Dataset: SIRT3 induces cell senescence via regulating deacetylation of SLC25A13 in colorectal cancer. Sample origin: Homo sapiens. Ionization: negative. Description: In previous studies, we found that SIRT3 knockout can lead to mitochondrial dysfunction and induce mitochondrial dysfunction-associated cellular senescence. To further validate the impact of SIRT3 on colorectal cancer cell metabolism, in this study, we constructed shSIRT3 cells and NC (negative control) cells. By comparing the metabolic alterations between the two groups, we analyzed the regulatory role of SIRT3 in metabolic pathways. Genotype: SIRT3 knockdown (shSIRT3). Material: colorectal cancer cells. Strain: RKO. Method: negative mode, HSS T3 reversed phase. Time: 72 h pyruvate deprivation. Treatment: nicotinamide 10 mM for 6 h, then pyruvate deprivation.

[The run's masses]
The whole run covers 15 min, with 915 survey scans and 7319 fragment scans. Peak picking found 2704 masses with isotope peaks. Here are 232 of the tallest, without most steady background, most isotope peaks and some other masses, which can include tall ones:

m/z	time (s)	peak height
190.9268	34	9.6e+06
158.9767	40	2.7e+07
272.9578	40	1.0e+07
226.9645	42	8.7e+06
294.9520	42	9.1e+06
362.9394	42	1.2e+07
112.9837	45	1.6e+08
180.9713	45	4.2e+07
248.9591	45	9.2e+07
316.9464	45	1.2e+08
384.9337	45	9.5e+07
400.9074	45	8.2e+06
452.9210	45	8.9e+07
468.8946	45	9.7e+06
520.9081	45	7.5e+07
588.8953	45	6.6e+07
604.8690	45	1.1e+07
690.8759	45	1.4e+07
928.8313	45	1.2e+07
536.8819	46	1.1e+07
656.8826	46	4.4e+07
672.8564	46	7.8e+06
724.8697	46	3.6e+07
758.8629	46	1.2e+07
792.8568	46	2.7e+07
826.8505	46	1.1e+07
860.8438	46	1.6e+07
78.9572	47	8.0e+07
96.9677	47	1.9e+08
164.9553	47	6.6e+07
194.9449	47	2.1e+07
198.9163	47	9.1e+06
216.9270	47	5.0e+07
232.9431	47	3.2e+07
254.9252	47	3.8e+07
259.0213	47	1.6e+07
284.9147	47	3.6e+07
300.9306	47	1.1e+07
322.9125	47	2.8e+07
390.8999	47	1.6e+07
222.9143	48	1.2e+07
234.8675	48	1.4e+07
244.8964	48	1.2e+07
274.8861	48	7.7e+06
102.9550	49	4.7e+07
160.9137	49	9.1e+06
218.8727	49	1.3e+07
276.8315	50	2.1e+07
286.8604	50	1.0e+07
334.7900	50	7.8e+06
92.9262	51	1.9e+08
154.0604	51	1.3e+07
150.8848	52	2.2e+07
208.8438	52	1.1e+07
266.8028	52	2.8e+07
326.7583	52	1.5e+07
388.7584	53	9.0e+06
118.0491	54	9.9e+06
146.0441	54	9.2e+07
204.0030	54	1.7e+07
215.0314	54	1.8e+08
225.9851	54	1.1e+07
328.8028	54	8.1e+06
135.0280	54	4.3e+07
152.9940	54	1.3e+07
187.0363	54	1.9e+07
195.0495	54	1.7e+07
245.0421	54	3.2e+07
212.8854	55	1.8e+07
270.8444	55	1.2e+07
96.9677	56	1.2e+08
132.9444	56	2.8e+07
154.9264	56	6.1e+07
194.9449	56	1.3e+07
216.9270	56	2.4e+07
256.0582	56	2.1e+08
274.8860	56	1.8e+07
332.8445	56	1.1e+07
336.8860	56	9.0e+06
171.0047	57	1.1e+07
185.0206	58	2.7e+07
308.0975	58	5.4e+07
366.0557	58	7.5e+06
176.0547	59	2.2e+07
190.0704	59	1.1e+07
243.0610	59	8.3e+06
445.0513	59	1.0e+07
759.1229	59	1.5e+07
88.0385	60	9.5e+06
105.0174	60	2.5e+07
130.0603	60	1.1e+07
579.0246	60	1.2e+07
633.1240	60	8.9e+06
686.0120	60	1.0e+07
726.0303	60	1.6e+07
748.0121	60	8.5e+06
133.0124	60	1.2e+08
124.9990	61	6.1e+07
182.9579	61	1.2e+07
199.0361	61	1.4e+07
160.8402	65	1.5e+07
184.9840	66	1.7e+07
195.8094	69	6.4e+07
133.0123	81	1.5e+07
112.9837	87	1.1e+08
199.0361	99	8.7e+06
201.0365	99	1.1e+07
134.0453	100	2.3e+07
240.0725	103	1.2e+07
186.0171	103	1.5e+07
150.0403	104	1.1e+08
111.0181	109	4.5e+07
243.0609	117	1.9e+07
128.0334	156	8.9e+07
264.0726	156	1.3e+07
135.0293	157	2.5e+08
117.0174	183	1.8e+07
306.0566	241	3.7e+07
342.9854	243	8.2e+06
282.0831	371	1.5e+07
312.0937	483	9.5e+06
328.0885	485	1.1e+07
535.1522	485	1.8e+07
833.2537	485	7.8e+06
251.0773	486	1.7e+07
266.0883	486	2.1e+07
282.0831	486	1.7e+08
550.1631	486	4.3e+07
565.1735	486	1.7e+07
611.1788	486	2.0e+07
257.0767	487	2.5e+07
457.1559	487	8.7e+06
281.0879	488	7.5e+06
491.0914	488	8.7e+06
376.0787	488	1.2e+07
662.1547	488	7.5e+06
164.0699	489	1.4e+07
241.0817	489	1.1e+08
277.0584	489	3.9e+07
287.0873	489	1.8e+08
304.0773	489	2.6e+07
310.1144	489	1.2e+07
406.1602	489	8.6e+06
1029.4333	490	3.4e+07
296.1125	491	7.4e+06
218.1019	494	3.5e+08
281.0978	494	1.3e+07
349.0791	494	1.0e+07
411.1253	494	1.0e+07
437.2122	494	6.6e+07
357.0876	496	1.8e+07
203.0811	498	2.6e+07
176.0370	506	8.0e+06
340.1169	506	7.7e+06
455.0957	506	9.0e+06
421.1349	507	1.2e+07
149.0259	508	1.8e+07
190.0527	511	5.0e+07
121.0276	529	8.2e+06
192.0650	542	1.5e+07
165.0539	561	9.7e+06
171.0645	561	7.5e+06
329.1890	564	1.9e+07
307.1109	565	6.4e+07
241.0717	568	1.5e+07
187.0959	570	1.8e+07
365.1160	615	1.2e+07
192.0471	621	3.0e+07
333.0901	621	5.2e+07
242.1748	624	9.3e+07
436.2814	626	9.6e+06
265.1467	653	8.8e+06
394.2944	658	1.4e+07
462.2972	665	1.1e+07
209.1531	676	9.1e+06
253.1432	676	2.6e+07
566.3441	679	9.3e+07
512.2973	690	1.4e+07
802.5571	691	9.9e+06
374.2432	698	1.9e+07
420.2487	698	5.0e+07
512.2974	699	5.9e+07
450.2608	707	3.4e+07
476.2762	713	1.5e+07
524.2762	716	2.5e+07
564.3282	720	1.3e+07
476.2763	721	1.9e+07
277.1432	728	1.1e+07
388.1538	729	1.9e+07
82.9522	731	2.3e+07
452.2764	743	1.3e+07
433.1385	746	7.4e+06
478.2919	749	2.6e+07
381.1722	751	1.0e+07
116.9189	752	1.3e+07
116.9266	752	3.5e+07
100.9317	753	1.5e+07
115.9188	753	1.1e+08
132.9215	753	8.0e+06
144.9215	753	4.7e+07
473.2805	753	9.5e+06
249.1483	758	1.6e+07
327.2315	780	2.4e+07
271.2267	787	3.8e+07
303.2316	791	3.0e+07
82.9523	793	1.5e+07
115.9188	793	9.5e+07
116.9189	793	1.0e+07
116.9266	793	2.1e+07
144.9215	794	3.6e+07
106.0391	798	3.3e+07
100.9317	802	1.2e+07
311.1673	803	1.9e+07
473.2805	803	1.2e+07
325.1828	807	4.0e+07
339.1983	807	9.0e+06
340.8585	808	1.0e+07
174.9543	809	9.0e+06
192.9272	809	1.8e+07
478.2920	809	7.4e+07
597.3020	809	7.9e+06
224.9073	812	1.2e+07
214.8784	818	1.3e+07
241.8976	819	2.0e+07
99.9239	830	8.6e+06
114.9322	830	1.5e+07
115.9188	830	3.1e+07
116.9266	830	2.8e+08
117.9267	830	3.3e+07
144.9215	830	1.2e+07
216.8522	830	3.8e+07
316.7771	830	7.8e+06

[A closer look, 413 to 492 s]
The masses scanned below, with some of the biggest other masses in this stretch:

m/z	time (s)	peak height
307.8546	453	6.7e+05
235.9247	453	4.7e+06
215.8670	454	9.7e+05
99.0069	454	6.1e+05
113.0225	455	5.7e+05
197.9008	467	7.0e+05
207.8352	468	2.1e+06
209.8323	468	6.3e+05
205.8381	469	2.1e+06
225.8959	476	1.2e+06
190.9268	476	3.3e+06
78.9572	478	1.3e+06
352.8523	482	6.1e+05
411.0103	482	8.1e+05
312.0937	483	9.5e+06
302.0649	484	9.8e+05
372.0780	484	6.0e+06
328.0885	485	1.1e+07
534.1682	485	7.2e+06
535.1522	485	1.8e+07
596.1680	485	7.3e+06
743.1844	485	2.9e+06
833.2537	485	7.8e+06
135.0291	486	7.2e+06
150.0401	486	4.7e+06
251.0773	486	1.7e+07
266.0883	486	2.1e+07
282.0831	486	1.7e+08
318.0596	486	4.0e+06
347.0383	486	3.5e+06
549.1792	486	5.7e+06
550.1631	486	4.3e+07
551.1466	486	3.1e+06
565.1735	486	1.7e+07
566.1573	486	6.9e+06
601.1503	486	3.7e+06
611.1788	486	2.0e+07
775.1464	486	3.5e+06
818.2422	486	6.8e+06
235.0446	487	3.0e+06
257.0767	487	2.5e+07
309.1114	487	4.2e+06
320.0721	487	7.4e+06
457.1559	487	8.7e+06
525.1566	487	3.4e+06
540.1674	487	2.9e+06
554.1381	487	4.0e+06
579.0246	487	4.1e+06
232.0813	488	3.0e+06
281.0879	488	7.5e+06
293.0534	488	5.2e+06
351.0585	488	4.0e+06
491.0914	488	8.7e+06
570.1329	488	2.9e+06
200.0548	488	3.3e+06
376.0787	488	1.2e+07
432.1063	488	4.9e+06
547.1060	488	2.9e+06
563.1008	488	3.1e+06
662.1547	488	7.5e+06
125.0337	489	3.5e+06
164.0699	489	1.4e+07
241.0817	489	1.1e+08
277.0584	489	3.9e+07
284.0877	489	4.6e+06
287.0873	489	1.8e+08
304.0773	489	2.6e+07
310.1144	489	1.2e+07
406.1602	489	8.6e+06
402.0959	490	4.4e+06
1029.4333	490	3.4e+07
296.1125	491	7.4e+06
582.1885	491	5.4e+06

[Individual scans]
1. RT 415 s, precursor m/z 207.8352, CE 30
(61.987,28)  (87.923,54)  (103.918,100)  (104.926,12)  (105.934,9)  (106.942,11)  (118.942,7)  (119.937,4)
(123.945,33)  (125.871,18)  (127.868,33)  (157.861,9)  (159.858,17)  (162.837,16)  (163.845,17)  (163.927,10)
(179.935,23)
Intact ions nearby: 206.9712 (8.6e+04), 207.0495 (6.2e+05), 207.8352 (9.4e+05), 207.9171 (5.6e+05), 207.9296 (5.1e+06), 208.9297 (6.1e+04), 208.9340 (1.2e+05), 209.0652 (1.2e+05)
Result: Likely inorganic or metal-containing ion. (p = 0.80) The spectrum may be mixed.

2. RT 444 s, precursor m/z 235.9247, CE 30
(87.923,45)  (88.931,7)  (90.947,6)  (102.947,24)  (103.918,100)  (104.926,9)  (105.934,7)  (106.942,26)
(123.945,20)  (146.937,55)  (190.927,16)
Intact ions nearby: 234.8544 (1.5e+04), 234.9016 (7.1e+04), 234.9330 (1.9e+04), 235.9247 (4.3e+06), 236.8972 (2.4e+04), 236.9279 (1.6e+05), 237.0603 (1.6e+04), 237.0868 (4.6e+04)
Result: Likely inorganic or metal-containing ion. (p = 0.80)

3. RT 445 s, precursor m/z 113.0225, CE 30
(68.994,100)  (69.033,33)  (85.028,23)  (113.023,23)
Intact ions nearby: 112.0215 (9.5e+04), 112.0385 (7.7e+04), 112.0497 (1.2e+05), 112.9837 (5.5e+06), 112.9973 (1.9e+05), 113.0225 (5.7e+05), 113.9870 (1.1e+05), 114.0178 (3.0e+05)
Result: Mass differences fit CO2 to 69.033. No formula scored well. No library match. The spectrum may be mixed.

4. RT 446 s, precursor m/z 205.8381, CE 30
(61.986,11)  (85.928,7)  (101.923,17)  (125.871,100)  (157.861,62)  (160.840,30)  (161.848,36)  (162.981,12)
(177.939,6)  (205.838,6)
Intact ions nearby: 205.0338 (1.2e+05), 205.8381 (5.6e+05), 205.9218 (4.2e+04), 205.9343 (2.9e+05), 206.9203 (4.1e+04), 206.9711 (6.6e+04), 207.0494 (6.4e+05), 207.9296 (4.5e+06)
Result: Likely inorganic or metal-containing ion. (p = 0.80)

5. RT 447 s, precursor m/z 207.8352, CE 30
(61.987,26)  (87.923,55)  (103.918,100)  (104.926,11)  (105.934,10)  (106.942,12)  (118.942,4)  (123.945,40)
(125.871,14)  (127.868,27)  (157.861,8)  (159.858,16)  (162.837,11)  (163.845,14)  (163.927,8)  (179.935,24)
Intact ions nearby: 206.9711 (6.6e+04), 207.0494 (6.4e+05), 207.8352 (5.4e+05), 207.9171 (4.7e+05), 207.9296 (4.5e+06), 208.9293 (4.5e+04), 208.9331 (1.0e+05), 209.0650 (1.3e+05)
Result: Likely inorganic or metal-containing ion. (p = 0.80) The spectrum may be mixed.

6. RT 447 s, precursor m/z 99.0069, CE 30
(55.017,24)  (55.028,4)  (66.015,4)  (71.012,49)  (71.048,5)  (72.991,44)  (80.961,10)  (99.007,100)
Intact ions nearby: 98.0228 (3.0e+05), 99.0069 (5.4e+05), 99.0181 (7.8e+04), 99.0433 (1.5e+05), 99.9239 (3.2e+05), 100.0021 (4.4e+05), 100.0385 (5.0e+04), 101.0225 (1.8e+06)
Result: Mass differences fit CO to 71.012, CO2 to 55.017. No formula scored well. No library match.

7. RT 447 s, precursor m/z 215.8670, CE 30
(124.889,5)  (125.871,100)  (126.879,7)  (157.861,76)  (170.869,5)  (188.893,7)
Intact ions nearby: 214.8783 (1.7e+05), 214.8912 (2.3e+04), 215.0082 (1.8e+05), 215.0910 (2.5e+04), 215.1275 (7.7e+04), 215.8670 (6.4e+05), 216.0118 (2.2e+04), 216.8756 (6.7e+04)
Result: Likely inorganic or metal-containing ion. (p = 0.80)

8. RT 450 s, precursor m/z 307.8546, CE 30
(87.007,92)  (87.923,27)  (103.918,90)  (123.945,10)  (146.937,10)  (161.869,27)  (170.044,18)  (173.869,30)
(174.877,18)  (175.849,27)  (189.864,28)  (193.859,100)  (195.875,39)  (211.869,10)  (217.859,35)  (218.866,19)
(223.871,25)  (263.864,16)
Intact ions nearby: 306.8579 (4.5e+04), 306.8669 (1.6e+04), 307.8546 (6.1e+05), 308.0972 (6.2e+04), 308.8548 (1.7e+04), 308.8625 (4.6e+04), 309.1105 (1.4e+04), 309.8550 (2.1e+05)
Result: Likely inorganic or metal-containing ion. (p = 0.80)

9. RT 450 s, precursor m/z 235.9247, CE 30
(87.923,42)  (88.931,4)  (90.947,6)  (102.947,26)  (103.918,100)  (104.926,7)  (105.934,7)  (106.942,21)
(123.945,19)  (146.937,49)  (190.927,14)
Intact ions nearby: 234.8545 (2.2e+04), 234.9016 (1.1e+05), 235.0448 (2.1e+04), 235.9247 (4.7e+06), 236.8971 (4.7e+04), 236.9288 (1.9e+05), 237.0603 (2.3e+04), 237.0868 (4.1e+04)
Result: Likely inorganic or metal-containing ion. (p = 0.80)

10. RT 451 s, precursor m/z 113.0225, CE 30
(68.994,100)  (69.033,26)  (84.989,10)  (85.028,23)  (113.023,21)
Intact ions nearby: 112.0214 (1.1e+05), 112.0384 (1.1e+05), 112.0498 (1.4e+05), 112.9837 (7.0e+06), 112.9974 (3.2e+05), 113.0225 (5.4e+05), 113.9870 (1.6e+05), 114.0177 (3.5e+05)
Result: No formula scored well. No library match. The spectrum may be mixed.

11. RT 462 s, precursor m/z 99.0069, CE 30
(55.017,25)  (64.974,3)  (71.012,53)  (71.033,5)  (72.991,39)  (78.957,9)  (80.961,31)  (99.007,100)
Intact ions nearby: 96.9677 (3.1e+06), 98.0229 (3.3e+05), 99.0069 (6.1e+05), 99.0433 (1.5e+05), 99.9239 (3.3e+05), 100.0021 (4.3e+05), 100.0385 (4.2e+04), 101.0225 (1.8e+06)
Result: Mass differences fit CO to 71.012, CO2 to 55.017. No formula scored well. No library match.

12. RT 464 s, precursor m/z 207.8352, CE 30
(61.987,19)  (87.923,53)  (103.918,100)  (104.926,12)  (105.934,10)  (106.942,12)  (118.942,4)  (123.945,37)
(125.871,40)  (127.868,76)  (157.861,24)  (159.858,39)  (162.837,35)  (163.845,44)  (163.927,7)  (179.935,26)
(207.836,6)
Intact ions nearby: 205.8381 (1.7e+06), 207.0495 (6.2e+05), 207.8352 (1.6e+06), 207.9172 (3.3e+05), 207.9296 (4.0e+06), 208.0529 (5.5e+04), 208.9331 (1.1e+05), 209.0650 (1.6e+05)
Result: Likely inorganic or metal-containing ion. (p = 0.80) The spectrum may be mixed.

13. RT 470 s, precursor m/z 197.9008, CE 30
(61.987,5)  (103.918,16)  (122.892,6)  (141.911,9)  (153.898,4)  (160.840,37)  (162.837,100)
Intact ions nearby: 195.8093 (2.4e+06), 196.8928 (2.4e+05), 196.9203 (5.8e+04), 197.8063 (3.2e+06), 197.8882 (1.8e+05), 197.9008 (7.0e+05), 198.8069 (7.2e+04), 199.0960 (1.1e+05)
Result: Likely inorganic or metal-containing ion. (p = 0.80) The spectrum may be mixed.

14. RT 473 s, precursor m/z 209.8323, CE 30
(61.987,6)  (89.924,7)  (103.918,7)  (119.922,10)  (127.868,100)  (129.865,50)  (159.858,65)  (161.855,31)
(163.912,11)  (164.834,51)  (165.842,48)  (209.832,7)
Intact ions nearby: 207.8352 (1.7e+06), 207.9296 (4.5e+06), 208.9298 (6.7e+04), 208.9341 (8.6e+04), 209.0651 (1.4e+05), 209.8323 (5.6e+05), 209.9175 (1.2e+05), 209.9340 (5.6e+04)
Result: Likely inorganic or metal-containing ion. (p = 0.80)

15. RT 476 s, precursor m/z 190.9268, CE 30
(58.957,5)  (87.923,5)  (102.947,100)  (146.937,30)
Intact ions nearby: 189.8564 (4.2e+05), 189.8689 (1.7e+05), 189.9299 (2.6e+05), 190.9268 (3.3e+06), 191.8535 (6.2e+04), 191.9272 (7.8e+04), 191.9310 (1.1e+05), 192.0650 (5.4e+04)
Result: Likely inorganic or metal-containing ion. (p = 0.80)

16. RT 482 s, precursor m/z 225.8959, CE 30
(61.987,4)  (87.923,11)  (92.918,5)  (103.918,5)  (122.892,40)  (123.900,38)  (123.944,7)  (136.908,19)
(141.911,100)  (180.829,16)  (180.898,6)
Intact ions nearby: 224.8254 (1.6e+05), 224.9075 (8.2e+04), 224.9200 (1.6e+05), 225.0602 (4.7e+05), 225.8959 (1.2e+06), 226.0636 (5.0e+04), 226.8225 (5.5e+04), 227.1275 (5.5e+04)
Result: Likely inorganic or metal-containing ion. (p = 0.80)

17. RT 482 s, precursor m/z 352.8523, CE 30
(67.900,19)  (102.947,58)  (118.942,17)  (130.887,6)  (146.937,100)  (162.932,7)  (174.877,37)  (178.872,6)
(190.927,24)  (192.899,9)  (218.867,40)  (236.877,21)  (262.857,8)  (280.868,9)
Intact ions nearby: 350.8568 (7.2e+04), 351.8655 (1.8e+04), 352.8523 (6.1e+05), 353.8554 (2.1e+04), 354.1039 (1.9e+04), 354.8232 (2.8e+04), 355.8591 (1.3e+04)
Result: Likely inorganic or metal-containing ion. (p = 0.80)

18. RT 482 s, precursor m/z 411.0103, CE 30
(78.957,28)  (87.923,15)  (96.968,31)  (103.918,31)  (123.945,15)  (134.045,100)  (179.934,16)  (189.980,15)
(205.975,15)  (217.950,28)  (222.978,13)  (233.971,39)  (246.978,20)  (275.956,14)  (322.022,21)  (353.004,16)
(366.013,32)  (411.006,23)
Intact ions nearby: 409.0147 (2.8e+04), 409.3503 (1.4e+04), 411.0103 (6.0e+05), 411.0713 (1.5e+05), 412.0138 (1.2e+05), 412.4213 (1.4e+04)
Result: Likely inorganic or metal-containing ion. (p = 0.65)

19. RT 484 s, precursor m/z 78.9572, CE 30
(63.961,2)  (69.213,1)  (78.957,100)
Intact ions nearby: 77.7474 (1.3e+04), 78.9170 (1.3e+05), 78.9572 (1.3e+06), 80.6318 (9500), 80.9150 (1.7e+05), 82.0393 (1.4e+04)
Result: Likely inorganic or metal-containing ion. This scan alone may not settle the call. (p = 0.78)

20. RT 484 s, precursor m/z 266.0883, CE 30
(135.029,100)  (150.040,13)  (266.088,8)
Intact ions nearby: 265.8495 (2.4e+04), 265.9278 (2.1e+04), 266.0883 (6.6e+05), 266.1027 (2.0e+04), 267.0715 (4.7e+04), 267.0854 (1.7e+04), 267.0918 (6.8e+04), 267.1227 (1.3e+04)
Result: Ion formula probably C10H12N5O4-. This scan alone may not settle the call.

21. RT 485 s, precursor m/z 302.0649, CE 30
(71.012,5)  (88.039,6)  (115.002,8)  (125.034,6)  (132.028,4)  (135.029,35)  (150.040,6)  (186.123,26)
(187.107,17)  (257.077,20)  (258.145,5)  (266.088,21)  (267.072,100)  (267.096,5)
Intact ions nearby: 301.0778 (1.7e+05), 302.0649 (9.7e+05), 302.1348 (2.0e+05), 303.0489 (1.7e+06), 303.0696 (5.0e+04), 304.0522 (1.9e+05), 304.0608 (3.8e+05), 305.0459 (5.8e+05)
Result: Ion formula probably C10H13ClN5O4-. Some main peaks are unassigned, so the spectrum may be mixed.

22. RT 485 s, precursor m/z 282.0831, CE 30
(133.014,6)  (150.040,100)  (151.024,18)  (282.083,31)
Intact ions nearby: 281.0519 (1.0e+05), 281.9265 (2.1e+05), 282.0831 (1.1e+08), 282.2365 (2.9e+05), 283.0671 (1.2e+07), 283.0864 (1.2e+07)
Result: Likely Guanosine, Nc1nc2c(ncn2C2OC(CO)C(O)C2O)c(=O)[nH]1 or a close isomer (C10H13N5O5, [M-H]-). (p = 0.82). Likely class: Purine nucleosides.
Annotated peaks: m/z 282.083 precursor; m/z 151.024 C5H3N4O2-; m/z 133.014 C4H5O5-
Candidates for C10H13N5O5 [M-H]-, with the chance of each: Guanosine, Nc1nc2c(ncn2C2OC(CO)C(O)C2O)c(=O)[nH]1 0.32; Crotonoside, Nc1nc(O)nc2c1ncn2C1OC(CO)C(O)C1O 0.06; none of these 0.62

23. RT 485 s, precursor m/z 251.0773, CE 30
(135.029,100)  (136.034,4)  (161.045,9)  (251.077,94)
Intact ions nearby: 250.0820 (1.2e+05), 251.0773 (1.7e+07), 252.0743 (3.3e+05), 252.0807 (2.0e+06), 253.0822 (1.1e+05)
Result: Ion formula C10H11N4O4-; adduct and structure open. This scan alone may not settle the call.

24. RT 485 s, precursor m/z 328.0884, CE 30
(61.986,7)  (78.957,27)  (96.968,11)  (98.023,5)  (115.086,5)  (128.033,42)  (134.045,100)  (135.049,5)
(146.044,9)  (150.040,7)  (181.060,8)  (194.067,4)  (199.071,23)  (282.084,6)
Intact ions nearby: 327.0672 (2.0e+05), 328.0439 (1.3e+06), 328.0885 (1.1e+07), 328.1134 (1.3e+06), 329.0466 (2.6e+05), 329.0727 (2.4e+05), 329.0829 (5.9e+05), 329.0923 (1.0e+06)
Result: Comes out with scan 22, and the two masses fit one molecule, C10H13N5O5, as [M-H]- there and [M+HCOO]- here. The ion is then C11H14N5O7-.
Annotated peaks: m/z 199.071 C8H11N2O4-; m/z 181.060 C8H9N2O3-; m/z 150.040 C4H8NO5-; m/z 134.045 C4H8NO4-

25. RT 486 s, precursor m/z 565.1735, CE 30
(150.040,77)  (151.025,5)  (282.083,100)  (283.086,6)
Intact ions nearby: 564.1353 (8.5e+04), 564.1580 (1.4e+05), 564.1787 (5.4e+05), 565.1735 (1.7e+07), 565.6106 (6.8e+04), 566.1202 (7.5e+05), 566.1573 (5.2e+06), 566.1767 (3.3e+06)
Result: Elutes with scan 22, and together they fit one molecule, C10H13N5O5, as [M-H]- there and [2M-H]- here. The ion is then C20H25N10O10-.

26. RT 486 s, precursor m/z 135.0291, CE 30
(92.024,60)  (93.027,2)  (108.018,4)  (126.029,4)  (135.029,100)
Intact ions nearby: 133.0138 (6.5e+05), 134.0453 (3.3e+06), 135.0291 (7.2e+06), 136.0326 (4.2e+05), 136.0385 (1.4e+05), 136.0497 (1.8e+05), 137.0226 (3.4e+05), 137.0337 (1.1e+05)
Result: Ion formula probably C4H7O5-. Possibly formed in the source.

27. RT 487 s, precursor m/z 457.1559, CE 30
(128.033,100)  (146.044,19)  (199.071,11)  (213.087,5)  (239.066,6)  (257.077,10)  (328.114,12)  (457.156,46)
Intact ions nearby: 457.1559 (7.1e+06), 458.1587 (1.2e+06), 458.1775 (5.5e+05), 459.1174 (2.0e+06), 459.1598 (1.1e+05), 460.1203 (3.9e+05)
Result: Ion C18H25N4O10-, likely [M-H]- of C18H26N4O10; structure open. (p = 0.97). Likely class: Polypeptides.
Annotated peaks: m/z 457.156 precursor; m/z 328.114 C13H18N3O7-; m/z 257.077 C10H13N2O6-; m/z 239.066 C10H11N2O5-; m/z 213.087 C9H13N2O4-; m/z 199.071 C8H11N2O4-; m/z 146.044 C5H8NO4-
Candidates for C18H26N4O10 [M-H]-, with the chance of each: CC(NC(=O)C1CCC(=O)N1)C(=O)NC(CCC(=O)O)C(=O)NC(CCC(=O)O)C(=O)O (in silico) 0.20; none of these 0.80

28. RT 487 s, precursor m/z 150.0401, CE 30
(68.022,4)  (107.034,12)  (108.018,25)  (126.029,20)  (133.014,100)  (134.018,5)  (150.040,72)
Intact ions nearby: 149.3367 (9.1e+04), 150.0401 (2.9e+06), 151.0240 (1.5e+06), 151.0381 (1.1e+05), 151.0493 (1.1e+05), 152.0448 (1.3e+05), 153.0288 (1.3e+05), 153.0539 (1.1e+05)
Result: Appears at about the same time as scan 22, which has this ion among its fragments, so it may be a piece formed before the scan. From this scan alone: Ion formula C4H8NO5-; adduct and structure open. Possibly formed in the source. (p = 0.98).
Annotated peaks: m/z 150.040 precursor; m/z 133.014 C4H5O5- loss of NH3; m/z 107.034 C3H7O4- loss of HNCO

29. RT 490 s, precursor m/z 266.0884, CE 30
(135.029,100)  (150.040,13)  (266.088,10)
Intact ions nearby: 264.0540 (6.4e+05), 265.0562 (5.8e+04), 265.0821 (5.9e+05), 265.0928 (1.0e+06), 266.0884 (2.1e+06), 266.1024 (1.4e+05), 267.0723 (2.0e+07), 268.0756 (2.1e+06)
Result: Elutes with scan 21, and the two masses fit one molecule, C10H13N5O4, as [M+Cl]- there and [M-H]- here. So this ion is probably C10H12N5O4-.
Annotated peaks: m/z 266.088 precursor; m/z 150.040 C5H4N5O-; m/z 135.029 C5H3N4O-

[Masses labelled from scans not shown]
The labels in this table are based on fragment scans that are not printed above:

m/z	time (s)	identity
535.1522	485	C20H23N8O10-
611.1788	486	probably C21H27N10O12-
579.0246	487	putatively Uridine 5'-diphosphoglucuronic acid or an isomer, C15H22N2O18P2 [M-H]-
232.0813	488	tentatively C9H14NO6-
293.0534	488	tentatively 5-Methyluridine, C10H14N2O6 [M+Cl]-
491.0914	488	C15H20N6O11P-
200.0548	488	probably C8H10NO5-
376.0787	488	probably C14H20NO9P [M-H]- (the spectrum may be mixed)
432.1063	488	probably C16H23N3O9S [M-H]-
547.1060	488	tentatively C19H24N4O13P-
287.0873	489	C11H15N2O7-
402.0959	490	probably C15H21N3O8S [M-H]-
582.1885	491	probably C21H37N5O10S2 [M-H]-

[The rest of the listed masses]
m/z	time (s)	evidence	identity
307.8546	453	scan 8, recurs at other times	probably an inorganic or metal-containing ion (perhaps background, or a peak's tail)
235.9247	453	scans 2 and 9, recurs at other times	probably an inorganic or metal-containing ion (perhaps background, or a peak's tail)
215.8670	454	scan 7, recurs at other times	probably an inorganic or metal-containing ion (perhaps background, or a peak's tail)
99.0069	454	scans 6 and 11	no label
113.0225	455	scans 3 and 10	no label
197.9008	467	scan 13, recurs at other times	probably an inorganic or metal-containing ion (perhaps background, or a peak's tail)
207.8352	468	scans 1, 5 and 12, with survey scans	probably an isotope peak of 205.8381
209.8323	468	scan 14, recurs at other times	probably an inorganic or metal-containing ion (perhaps background, or a peak's tail)
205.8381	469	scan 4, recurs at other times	probably an inorganic or metal-containing ion (perhaps background, or a peak's tail)
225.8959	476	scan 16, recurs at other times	probably an inorganic or metal-containing ion (perhaps background, or a peak's tail)
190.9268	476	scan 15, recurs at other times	probably an inorganic or metal-containing ion (perhaps background, or a peak's tail)
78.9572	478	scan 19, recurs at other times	probably an inorganic or metal-containing ion (perhaps background, or a peak's tail)
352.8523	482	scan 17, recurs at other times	probably an inorganic or metal-containing ion (perhaps background, or a peak's tail)
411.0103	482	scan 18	probably an inorganic or metal-containing ion
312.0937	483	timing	probably [M+HCOO]- of the molecule that gives 302.0649 (tentatively C10H13N5O4)
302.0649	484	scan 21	tentatively C10H13ClN5O4- (the spectrum may be mixed), which with 266.0883 and 312.0937 fits [M+Cl]- of C10H13N5O4
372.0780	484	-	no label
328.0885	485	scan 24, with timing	probably [M+HCOO]- of the molecule that gives 282.0831 (likely Guanosine or an isomer)
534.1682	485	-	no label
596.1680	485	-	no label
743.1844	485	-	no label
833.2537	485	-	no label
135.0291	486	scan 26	tentatively C4H7O5-
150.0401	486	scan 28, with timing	C4H8NO5-, probably an in-source fragment of the molecule that gives 282.0831 (likely Guanosine or an isomer)
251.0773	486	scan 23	probably C10H11N4O4-
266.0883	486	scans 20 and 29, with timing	probably [M-H]- of the molecule that gives 302.0649 (tentatively C10H13N5O4)
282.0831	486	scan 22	likely Guanosine or an isomer, C10H13N5O5 [M-H]-
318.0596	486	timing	probably [M+Cl]- of the molecule that gives 282.0831 (likely Guanosine or an isomer)
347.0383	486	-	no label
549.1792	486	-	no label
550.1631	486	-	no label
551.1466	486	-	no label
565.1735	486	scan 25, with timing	probably [2M-H]- of the molecule that gives 282.0831 (likely Guanosine or an isomer)
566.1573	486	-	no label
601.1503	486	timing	probably [M+Cl]- of the molecule that gives 611.1788 (C20H26N10O10)
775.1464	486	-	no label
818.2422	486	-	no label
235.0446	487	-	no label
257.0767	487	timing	probably [M-H]- of the molecule that gives 293.0534 (tentatively 5-Methyluridine)
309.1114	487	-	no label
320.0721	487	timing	probably [M+NO3]- of the molecule that gives 293.0534 (tentatively 5-Methyluridine)
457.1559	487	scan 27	probably C18H26N4O10 [M-H]-
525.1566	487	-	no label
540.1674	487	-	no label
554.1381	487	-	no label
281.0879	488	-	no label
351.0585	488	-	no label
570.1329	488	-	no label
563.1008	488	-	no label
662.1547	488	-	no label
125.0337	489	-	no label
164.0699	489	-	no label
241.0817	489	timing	probably [M-H]- of the molecule that gives 287.0873 (C10H14N2O5)
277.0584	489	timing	probably [M+Cl]- of the molecule that gives 287.0873 (C10H14N2O5)
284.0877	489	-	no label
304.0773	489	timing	probably [M+NO3]- of the molecule that gives 287.0873 (C10H14N2O5)
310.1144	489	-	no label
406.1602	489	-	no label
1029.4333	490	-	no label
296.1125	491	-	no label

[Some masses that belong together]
- At 484 s, 3 masses probably come from one molecule, C10H13N5O4: 302.0649 [M+Cl]-, 266.0883 [M-H]- and 312.0937 [M+HCOO]-.
- At 486 s, 5 masses probably come from one molecule, likely Guanosine or an isomer (C10H13N5O5): 282.0831 [M-H]-, 328.0885 [M+HCOO]-, 318.0596 [M+Cl]-, 565.1735 [2M-H]- and 150.0401 fragment.
- At 486 s, 2 masses probably come from one molecule, C20H26N10O10: 611.1788 [M+HCOO]- and 601.1503 [M+Cl]-.
- At 488 s, 3 masses probably come from one molecule, tentatively 5-Methyluridine (C10H14N2O6): 293.0534 [M+Cl]-, 257.0767 [M-H]- and 320.0721 [M+NO3]-.
- At 489 s, 4 masses probably come from one molecule, C10H14N2O5: 287.0873 [M+HCOO]-, 241.0817 [M-H]-, 277.0584 [M+Cl]- and 304.0773 [M+NO3]-.